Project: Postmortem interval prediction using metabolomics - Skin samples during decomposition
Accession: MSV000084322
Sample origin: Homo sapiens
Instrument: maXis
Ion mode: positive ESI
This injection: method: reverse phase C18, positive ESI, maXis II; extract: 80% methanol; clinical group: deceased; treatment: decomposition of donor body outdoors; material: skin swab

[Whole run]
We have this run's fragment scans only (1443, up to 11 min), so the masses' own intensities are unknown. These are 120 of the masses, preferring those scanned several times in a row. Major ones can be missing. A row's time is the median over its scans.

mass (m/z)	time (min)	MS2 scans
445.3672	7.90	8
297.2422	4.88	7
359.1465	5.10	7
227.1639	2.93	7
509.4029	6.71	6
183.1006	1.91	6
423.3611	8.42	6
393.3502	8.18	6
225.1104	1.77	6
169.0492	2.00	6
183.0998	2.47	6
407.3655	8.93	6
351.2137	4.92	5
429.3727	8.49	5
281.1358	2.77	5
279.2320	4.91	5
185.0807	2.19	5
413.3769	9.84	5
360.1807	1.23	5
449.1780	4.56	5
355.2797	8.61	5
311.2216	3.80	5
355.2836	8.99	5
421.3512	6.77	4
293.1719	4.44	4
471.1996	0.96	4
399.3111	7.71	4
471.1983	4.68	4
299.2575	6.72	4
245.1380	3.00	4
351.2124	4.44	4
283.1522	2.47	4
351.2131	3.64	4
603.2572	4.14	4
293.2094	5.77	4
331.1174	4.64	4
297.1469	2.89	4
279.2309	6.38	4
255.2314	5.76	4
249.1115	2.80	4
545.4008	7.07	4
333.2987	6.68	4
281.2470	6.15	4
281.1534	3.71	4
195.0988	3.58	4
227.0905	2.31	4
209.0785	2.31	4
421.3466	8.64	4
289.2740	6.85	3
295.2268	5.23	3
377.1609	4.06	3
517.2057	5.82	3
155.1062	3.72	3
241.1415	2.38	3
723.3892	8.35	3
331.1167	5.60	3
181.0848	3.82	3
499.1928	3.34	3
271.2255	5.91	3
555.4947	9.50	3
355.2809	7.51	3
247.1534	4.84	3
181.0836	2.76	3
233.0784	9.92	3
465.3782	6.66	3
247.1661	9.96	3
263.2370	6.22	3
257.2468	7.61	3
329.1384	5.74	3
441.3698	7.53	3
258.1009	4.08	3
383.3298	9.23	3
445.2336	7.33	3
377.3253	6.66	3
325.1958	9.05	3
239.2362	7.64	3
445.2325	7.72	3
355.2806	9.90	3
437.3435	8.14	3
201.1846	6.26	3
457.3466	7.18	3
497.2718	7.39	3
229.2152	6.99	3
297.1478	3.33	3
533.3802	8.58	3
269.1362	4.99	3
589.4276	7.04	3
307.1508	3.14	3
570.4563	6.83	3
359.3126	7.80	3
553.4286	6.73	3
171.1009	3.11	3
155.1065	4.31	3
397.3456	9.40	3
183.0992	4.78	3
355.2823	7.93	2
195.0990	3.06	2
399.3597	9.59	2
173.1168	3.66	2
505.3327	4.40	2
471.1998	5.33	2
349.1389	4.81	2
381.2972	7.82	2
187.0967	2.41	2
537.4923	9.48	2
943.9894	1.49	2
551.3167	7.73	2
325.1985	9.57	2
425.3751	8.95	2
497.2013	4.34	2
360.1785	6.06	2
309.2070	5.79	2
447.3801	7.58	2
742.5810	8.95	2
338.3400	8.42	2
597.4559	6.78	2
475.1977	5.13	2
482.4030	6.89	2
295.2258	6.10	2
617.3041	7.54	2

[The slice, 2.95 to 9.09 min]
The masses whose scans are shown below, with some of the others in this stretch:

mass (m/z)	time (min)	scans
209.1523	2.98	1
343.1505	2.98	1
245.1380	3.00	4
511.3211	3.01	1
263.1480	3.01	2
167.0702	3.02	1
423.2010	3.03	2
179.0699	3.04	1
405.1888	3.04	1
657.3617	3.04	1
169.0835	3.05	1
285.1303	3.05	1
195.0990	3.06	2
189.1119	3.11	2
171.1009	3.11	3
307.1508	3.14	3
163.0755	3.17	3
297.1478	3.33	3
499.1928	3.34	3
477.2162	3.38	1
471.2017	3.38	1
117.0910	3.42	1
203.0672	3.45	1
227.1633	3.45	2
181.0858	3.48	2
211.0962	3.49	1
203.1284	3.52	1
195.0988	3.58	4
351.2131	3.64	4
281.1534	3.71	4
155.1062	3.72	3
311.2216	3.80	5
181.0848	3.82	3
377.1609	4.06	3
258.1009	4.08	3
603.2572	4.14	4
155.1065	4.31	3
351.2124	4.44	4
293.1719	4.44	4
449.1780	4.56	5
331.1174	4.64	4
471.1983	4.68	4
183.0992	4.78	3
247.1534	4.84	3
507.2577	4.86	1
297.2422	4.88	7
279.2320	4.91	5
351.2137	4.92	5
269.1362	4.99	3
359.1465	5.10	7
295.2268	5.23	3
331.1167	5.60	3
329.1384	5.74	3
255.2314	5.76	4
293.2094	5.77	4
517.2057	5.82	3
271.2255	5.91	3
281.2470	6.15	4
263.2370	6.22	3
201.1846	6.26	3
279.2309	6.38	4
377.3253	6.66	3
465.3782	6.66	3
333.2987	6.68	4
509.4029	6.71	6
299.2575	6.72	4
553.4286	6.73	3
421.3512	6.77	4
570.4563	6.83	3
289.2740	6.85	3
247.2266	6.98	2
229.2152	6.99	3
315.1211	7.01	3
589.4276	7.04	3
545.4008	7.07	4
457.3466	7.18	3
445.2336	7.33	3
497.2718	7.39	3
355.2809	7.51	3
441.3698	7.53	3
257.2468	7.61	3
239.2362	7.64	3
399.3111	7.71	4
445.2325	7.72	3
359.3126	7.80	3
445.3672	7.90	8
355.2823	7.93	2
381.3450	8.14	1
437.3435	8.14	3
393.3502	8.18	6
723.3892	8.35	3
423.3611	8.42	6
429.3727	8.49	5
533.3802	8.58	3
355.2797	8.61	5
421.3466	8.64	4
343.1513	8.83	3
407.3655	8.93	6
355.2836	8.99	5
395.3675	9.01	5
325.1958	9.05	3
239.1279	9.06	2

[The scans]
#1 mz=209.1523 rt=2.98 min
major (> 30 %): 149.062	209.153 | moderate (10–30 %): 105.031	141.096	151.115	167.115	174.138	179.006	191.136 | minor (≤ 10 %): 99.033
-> Tentative composition C13H21O2+. This scan alone may not settle the call.

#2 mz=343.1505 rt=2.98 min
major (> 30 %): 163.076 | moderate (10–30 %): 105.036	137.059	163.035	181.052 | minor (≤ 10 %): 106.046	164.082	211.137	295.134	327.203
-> Tentatively Di(propylene glycol) dibenzoate, CC(COCC(C)OC(=O)c1ccccc1)OC(=O)c1ccccc1 (C20H22O5, [M+H]+).
Candidates for C20H22O5 [M+H]+, with the chance of each:
Di(propylene glycol) dibenzoate, CC(COCC(C)OC(=O)c1ccccc1)OC(=O)c1ccccc1 (54%)
2-(2-benzoyloxypropoxy)propyl benzoate, CC(COC(=O)c1ccccc1)OCC(C)OC(=O)c1ccccc1 (3%)
not listed (43%)
Peak formulas, by exact mass:
137.059: C8H9O2+
163.076: C10H11O2+
295.134: C19H19O3+ (loss of CH4O2)

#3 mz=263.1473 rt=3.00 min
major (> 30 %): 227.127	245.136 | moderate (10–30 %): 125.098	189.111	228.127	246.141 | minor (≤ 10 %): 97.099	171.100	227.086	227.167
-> Tentatively the lipid MG 9:1;O2 (C12H22O6, [M+H]+).
Peak formulas, by exact mass:
125.098: C8H13O+
171.100: C9H15O3+ (loss of C3H8O3)
189.111: C9H17O4+ (loss of C3H6O2)
227.127: C12H19O4+ (loss of 2 H2O)
245.136: C12H21O5+ (loss of H2O)

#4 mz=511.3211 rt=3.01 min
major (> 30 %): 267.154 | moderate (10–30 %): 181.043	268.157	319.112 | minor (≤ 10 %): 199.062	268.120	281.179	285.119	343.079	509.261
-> The ion is C26H48NaO8+. This scan alone may not settle the call.
Peak formulas, by exact mass:
199.062: C9H11O5+
267.154: C13H24NaO4+

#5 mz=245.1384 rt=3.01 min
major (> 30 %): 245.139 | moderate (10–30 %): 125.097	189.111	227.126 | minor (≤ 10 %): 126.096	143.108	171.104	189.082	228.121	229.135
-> Elutes with scan 3, and the two masses fit one molecule, C12H22O6, as [M+H]+ there and [M+H-H2O]+ here. So this ion is probably C12H21O5+.
Peak formulas, by exact mass:
125.097: C8H13O+
143.108: C8H15O2+
189.111: C9H17O4+ (loss of C3H4O)
227.126: C12H19O4+ (loss of H2O)
245.139: C12H21O5+ (precursor)

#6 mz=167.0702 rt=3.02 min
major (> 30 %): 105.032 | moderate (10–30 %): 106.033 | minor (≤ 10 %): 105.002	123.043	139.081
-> Ion C9H11O3+, likely [M+H]+ of C9H10O3; structure open.
Candidates for C9H10O3 [M+H]+, with the chance of each:
2-Hydroxyethyl benzoate, O=C(OCCO)c1ccccc1 (10%)
not listed (90%)
Peak formulas, by exact mass:
105.032: C7H5O+ (loss of C2H6O2)
123.043: C7H7O2+ (loss of C2H4O)

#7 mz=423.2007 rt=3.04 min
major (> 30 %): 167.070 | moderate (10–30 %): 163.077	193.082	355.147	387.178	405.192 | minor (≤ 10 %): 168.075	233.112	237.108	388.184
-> Tentatively 5,5'-Dimethoxysecoisolariciresinol, COc1cc(CC(CO)C(CO)Cc2cc(OC)c(O)c(OC)c2)cc(OC)c1O (C22H30O8, [M+H]+). Likely class: Dibenzylbutane lignans.
Candidates for C22H30O8 [M+H]+, with the chance of each:
5,5'-Dimethoxysecoisolariciresinol, COc1cc(CC(CO)C(CO)Cc2cc(OC)c(O)c(OC)c2)cc(OC)c1O (54%)
not listed (46%)
Peak formulas, by exact mass:
163.077: C10H11O2+
167.070: C9H11O3+
387.178: C22H27O6+ (loss of 2 H2O)
405.192: C22H29O7+ (loss of H2O)

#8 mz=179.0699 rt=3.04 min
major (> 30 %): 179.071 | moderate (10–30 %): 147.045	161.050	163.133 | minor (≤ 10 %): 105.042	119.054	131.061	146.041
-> Ion C10H11O3+, likely [M+H]+ of C10H10O3; structure open.

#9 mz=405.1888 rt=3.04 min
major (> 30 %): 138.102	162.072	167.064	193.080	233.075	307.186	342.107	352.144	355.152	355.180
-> Tentative composition C22H29O7+. This scan alone may not settle the call. Much of the strong signal is not assigned to this ion.

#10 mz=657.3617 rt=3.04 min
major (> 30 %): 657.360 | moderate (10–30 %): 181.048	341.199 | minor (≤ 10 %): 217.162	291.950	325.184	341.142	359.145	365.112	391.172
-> Tentatively HO-PEG14-OH, OCCOCCOCCOCCOCCOCCOCCOCCOCCOCCOCCOCCOCCOCCO (C28H58O15, [M+Na]+). Another ion of the same compound would help confirm this.
Peak formulas, by exact mass:
341.199: C18H29O6+
657.360: C28H58NaO15+ (precursor)

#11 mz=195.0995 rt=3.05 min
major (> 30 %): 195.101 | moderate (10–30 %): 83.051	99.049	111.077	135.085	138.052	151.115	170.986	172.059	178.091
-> Tentative composition C11H15O3+. This scan alone may not settle the call.

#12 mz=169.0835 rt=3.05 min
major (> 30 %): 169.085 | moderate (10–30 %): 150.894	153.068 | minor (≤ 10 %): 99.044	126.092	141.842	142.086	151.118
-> Tentative composition C7H14NaO3+. This scan alone may not settle the call.

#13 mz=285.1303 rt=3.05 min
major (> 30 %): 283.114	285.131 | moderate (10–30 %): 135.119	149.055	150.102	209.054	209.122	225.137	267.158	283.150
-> Comes out with scan 3, and together they fit one molecule, C12H22O6, as [M+H]+ there and [M+Na]+ here. That would make the ion C12H22NaO6+.

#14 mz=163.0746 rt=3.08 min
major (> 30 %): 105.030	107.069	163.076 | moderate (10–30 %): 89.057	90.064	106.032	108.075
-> The ion is C10H11O2+. This scan alone may not settle the call. Much of the strong signal is not assigned to this ion.

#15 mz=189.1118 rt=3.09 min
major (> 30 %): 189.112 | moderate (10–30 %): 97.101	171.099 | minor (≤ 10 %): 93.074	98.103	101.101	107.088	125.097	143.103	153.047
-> The ion is C9H17O4+. This scan alone may not settle the call.

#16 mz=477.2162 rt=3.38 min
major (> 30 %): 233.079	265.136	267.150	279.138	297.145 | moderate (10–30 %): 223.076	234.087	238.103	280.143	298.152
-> Tentative composition C25H33O9+. This scan alone may not settle the call. Much of the strong signal is not assigned to this ion.

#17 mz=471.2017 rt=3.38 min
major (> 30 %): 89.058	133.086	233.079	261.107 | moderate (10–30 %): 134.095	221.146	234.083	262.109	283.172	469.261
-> Ion C24H32NaO8+, likely [M+Na]+ of C24H32O8; structure open. This scan alone may not settle the call.
Peak formulas, by exact mass:
133.086: C6H13O3+
261.107: C13H18NaO4+
283.172: C19H23O2+

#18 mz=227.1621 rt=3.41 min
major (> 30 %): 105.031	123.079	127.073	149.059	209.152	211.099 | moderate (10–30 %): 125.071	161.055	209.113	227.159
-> Tentative composition C13H23O3+. This scan alone may not settle the call. Much of the strong signal is not assigned to this ion.

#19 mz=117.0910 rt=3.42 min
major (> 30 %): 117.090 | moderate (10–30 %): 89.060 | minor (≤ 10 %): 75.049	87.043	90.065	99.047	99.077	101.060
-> Ion C6H13O2+, likely [M+H]+ of C6H12O2; structure open.
Candidates for C6H12O2 [M+H]+, with the chance of each:
hexanoate, CCCCCC(=O)O (37%)
4-Methylvaleric acid, CC(C)CCC(=O)O (7%)
2-Methylvaleric Acid, CCCC(C)C(=O)O (4%)
2,2-dimethylbutyric acid, CCC(C)(C)C(=O)O (3%)
2-ethylbutyric acid, CCC(CC)C(=O)O (3%)
not listed (46%)
Peak formulas, by exact mass:
87.043: C4H7O2+ (loss of C2H6)
89.060: C4H9O2+ (loss of C2H4)
101.060: C5H9O2+ (loss of CH4)
117.090: C6H13O2+ (precursor)

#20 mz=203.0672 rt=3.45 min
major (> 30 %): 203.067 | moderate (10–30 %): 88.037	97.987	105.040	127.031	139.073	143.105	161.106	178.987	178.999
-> Tentative composition C10H12NaO3+. Another ion of the same compound would help confirm this. Much of the strong signal is not assigned to this ion.

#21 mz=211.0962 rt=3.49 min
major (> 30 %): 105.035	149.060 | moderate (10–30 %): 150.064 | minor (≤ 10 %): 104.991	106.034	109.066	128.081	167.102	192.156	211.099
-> [M+H]+ of C11H14O4, probably 2-(2-Hydroxyethoxy)ethyl benzoate, O=C(OCCOCCO)c1ccccc1. Likely class: Benzene and substituted derivatives. This scan alone may not settle the call.
Candidates for C11H14O4 [M+H]+, with the chance of each:
2-(2-Hydroxyethoxy)ethyl benzoate, O=C(OCCOCCO)c1ccccc1 (76%)
not listed (24%)
Peak formulas, by exact mass:
105.035: C7H5O+ benzoyl
149.060: C9H9O2+ (piece *CCOC(=O)c1ccccc1)

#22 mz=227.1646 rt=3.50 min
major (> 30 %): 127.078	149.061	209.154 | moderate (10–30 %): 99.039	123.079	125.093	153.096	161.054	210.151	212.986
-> Tentative composition C13H23O3+. This scan alone may not settle the call. Much of the strong signal is not assigned to this ion.

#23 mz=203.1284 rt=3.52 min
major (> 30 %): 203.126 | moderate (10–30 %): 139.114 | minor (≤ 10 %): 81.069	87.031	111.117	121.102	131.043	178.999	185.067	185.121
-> Ion C10H19O4+, likely [M+H]+ of C10H18O4; structure open.

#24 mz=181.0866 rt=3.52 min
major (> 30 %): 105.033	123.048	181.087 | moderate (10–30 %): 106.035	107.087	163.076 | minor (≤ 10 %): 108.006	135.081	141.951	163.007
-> Ion C10H13O3+, likely [M+H]+ of C10H12O3; structure open. This scan alone may not settle the call.
Candidates for C10H12O3 [M+H]+, with the chance of each:
2-hydroxypropyl benzoate, CC(O)COC(=O)c1ccccc1 (10%)
3-hydroxypropyl benzoate, O=C(OCCCO)c1ccccc1 (6%)
not listed (84%)
Peak formulas, by exact mass:
105.033: C7H5O+ (loss of C3H8O2)
107.087: C8H11+ (loss of C2H2O3)
135.081: C9H11O+ (loss of CH2O2)
163.076: C10H11O2+ (loss of H2O)
181.087: C10H13O3+ (precursor)

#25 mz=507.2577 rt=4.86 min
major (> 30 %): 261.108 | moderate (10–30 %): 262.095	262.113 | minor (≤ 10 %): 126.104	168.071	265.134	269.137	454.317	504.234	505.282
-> No confident formula. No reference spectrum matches.

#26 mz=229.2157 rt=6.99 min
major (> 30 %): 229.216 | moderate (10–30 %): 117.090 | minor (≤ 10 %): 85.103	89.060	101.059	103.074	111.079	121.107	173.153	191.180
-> Ion C14H29O2+, likely [M+H]+ of C14H28O2; structure open. Likely class: Fatty Acyls.
Candidates for C14H28O2 [M+H]+, with the chance of each:
Ethyl dodecanoate, CCCCCCCCCCCC(=O)OCC (23%)
Methyl tridecanoate, CCCCCCCCCCCCC(=O)OC (7%)
Myristic acid, CCCCCCCCCCCCCC(=O)O (5%)
not listed (65%)
Peak formulas, by exact mass:
85.103: C6H13+
101.059: C5H9O2+
103.074: C5H11O2+
111.079: C7H11O+
117.090: C6H13O2+
173.153: C10H21O2+ (loss of C4H8)
229.216: C14H29O2+ (precursor)

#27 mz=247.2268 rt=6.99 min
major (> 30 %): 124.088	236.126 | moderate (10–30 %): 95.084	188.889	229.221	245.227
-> Tentative composition C14H31O3+. Another ion of the same compound would help confirm this.

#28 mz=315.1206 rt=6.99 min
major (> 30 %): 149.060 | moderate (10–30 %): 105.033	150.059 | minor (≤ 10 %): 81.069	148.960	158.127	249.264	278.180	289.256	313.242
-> Ion C18H19O5+, likely [M+H]+ of C18H18O5; structure open. This scan alone may not settle the call.
Candidates for C18H18O5 [M+H]+, with the chance of each:
Diethylene glycol dibenzoate, O=C(OCCOCCOC(=O)c1ccccc1)c1ccccc1 (27%)
not listed (73%)
Peak formulas, by exact mass:
105.033: C7H5O+
149.060: C9H9O2+

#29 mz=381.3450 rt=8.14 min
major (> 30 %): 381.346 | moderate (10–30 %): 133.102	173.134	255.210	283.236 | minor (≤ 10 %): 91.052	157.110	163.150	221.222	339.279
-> Small ions: 163.150 C12H19+, 133.102 C10H13+. Ranked ion formulas (unconfirmed): C23H45N2O2+ 0.27. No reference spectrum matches.

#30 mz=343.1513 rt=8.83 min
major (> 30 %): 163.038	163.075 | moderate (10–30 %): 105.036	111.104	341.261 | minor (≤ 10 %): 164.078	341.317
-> Tentatively Di(propylene glycol) dibenzoate, CC(COCC(C)OC(=O)c1ccccc1)OC(=O)c1ccccc1 (C20H22O5, [M+H]+). This scan alone may not settle the call.
Candidates for C20H22O5 [M+H]+, with the chance of each:
Di(propylene glycol) dibenzoate, CC(COCC(C)OC(=O)c1ccccc1)OC(=O)c1ccccc1 (57%)
2-(2-benzoyloxypropoxy)propyl benzoate, CC(COC(=O)c1ccccc1)OCC(C)OC(=O)c1ccccc1 (10%)
3-(3-benzoyloxypropoxy)propyl benzoate, O=C(OCCCOCCCOC(=O)c1ccccc1)c1ccccc1 (9%)
2-(1-benzoyloxypropan-2-yloxy)propyl benzoate, CC(COC(=O)c1ccccc1)OC(C)COC(=O)c1ccccc1 (8%)
not listed (16%)
Peak formulas, by exact mass:
163.038: C9H7O3+
163.075: C10H11O2+

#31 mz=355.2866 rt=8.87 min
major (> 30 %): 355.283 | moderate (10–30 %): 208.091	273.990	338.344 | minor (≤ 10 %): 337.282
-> Tentative composition C21H39O4+. This scan alone may not settle the call.

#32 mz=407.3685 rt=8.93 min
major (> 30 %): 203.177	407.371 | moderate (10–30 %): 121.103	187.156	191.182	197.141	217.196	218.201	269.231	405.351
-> Tentative composition C30H47+. This scan alone may not settle the call.

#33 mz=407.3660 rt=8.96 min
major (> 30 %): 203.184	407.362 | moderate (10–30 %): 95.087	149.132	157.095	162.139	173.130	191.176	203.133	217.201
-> Small ions: 95.087 C7H11+. No confident formula. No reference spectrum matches.

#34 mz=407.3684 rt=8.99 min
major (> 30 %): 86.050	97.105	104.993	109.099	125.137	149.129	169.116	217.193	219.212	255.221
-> Tentative composition C30H47+. This scan alone may not settle the call. Much of the strong signal is not assigned to this ion.

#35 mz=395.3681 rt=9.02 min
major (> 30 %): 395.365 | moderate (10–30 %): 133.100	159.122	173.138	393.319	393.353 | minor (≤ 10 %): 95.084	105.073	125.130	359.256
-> Tentative composition C29H47+. This scan alone may not settle the call.

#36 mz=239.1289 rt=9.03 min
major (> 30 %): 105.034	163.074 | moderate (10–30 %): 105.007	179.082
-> Ion C13H19O4+, likely [M+H]+ of C13H18O4; structure open. Likely class: Benzene and substituted derivatives. This scan alone may not settle the call.
Candidates for C13H18O4 [M+H]+, with the chance of each:
1-(2-hydroxypropoxy)propan-2-yl benzoate, CC(O)COCC(C)OC(=O)c1ccccc1 (29%)
3-(3-hydroxypropoxy)propyl benzoate, O=C(OCCCOCCCO)c1ccccc1 (10%)
2-(2-hydroxypropoxy)propyl benzoate, CC(O)COC(C)COC(=O)c1ccccc1 (5%)
1-(1-hydroxypropan-2-yloxy)propan-2-yl benzoate, CC(CO)OCC(C)OC(=O)c1ccccc1 (5%)
2-(1-hydroxypropan-2-yloxy)propyl benzoate, CC(CO)OC(C)COC(=O)c1ccccc1 (3%)
not listed (48%)
Peak formulas, by exact mass:
105.034: C7H5O+
163.074: C10H11O2+ (loss of C3H8O2)

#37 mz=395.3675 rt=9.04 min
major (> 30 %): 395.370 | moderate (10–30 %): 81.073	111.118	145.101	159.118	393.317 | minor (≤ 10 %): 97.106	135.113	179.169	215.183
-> Tentative composition C29H47+. This scan alone may not settle the call.

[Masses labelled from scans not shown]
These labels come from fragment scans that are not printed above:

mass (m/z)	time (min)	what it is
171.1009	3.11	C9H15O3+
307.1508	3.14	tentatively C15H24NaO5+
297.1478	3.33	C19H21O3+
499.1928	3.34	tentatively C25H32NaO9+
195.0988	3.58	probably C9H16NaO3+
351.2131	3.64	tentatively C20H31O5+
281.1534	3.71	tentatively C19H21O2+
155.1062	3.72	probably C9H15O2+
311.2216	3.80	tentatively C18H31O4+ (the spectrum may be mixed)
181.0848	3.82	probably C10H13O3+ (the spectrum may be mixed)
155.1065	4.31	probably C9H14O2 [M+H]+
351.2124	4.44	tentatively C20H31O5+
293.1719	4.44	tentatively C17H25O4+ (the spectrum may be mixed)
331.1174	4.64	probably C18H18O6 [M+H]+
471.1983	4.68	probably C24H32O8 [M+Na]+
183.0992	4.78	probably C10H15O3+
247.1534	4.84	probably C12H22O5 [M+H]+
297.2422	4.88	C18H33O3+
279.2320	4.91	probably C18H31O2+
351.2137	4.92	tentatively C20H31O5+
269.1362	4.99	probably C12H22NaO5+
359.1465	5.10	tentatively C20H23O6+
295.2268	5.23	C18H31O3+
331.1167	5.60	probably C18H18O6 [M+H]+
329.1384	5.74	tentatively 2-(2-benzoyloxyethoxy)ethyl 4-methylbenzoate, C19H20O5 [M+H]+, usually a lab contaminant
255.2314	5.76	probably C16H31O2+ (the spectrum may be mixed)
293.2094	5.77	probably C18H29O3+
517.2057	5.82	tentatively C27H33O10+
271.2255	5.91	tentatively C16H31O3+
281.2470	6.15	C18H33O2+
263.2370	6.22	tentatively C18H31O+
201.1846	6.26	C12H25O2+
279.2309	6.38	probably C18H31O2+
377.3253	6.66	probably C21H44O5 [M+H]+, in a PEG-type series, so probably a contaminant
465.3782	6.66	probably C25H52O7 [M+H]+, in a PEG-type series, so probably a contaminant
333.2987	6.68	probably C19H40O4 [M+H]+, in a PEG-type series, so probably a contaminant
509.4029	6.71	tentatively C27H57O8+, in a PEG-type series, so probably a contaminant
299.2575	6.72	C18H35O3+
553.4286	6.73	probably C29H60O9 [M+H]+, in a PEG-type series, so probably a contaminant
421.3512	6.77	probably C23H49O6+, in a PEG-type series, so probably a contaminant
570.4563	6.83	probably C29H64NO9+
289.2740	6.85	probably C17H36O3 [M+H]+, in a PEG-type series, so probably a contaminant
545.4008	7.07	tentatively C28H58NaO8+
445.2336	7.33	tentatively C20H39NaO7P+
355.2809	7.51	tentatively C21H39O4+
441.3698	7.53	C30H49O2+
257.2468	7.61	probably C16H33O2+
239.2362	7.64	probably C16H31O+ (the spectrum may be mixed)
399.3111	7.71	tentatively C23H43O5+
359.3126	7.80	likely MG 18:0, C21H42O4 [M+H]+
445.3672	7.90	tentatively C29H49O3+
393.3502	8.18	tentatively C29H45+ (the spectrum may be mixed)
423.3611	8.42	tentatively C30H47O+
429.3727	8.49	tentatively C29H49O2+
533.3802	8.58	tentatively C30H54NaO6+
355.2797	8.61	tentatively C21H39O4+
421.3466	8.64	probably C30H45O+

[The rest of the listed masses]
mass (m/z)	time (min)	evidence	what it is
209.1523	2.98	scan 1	tentatively C13H21O2+
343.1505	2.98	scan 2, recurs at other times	tentatively Di(propylene glycol) dibenzoate, C20H22O5 [M+H]+, usually a lab contaminant (perhaps background, or a peak's tail)
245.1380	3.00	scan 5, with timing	probably [M+H-H2O]+ of the molecule that gives 263.1480 (tentatively MG 9:1;O2)
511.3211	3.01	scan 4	probably C26H48NaO8+
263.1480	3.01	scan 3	tentatively MG 9:1;O2, C12H22O6 [M+H]+
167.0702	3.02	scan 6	probably C9H10O3 [M+H]+
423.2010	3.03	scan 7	tentatively 5,5'-Dimethoxysecoisolariciresinol, C22H30O8 [M+H]+
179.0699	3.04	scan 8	probably C10H10O3 [M+H]+
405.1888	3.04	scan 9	tentatively C22H29O7+ (the spectrum may be mixed)
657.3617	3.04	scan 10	tentatively HO-PEG14-OH, C28H58O15 [M+Na]+, usually a lab contaminant
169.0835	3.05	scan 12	tentatively C7H14NaO3+
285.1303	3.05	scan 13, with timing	probably [M+Na]+ of the molecule that gives 263.1480 (tentatively MG 9:1;O2)
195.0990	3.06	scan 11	tentatively C11H15O3+
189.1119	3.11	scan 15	probably C9H17O4+
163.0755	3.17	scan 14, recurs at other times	probably C10H11O2+ (the spectrum may be mixed) (perhaps background, or a peak's tail)
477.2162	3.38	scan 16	tentatively C25H33O9+ (the spectrum may be mixed)
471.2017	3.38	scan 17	probably C24H32O8 [M+Na]+
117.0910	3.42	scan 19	probably C6H12O2 [M+H]+
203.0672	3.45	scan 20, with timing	probably [M+Na]+ of the molecule that gives 181.0858 (C10H12O3)
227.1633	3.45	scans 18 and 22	tentatively C13H23O3+ (the spectrum may be mixed)
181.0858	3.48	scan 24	probably C10H12O3 [M+H]+
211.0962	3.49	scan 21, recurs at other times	likely 2-(2-Hydroxyethoxy)ethyl benzoate, C11H14O4 [M+H]+, usually a lab contaminant (perhaps background, or a peak's tail)
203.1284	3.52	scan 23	probably C10H18O4 [M+H]+
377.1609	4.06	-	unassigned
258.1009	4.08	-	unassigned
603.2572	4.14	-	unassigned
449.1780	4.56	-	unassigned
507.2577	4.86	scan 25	unassigned
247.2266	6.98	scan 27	tentatively C14H31O3+
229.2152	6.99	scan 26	probably C14H28O2 [M+H]+
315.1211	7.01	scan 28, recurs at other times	probably C18H18O5 [M+H]+ (perhaps background, or a peak's tail)
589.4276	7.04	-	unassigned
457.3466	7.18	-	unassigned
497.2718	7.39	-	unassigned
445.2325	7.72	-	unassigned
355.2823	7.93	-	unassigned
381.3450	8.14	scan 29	unassigned
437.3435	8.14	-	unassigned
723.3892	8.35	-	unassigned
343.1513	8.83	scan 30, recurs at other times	tentatively Di(propylene glycol) dibenzoate, C20H22O5 [M+H]+, usually a lab contaminant (perhaps background, or a peak's tail)
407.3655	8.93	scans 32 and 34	tentatively C30H47+
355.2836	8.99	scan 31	tentatively C21H39O4+
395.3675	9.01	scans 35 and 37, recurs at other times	tentatively C29H47+ (perhaps background, or a peak's tail)
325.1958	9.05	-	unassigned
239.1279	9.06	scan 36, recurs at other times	probably C13H18O4 [M+H]+ (perhaps background, or a peak's tail)

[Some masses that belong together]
- At 3.01 min, 3 masses probably come from one molecule, tentatively MG 9:1;O2 (C12H22O6): 263.1480 [M+H]+, 285.1303 [M+Na]+ and 245.1380 [M+H-H2O]+.
- At 3.48 min, 2 masses probably come from one molecule, C10H12O3: 181.0858 [M+H]+ and 203.0672 [M+Na]+.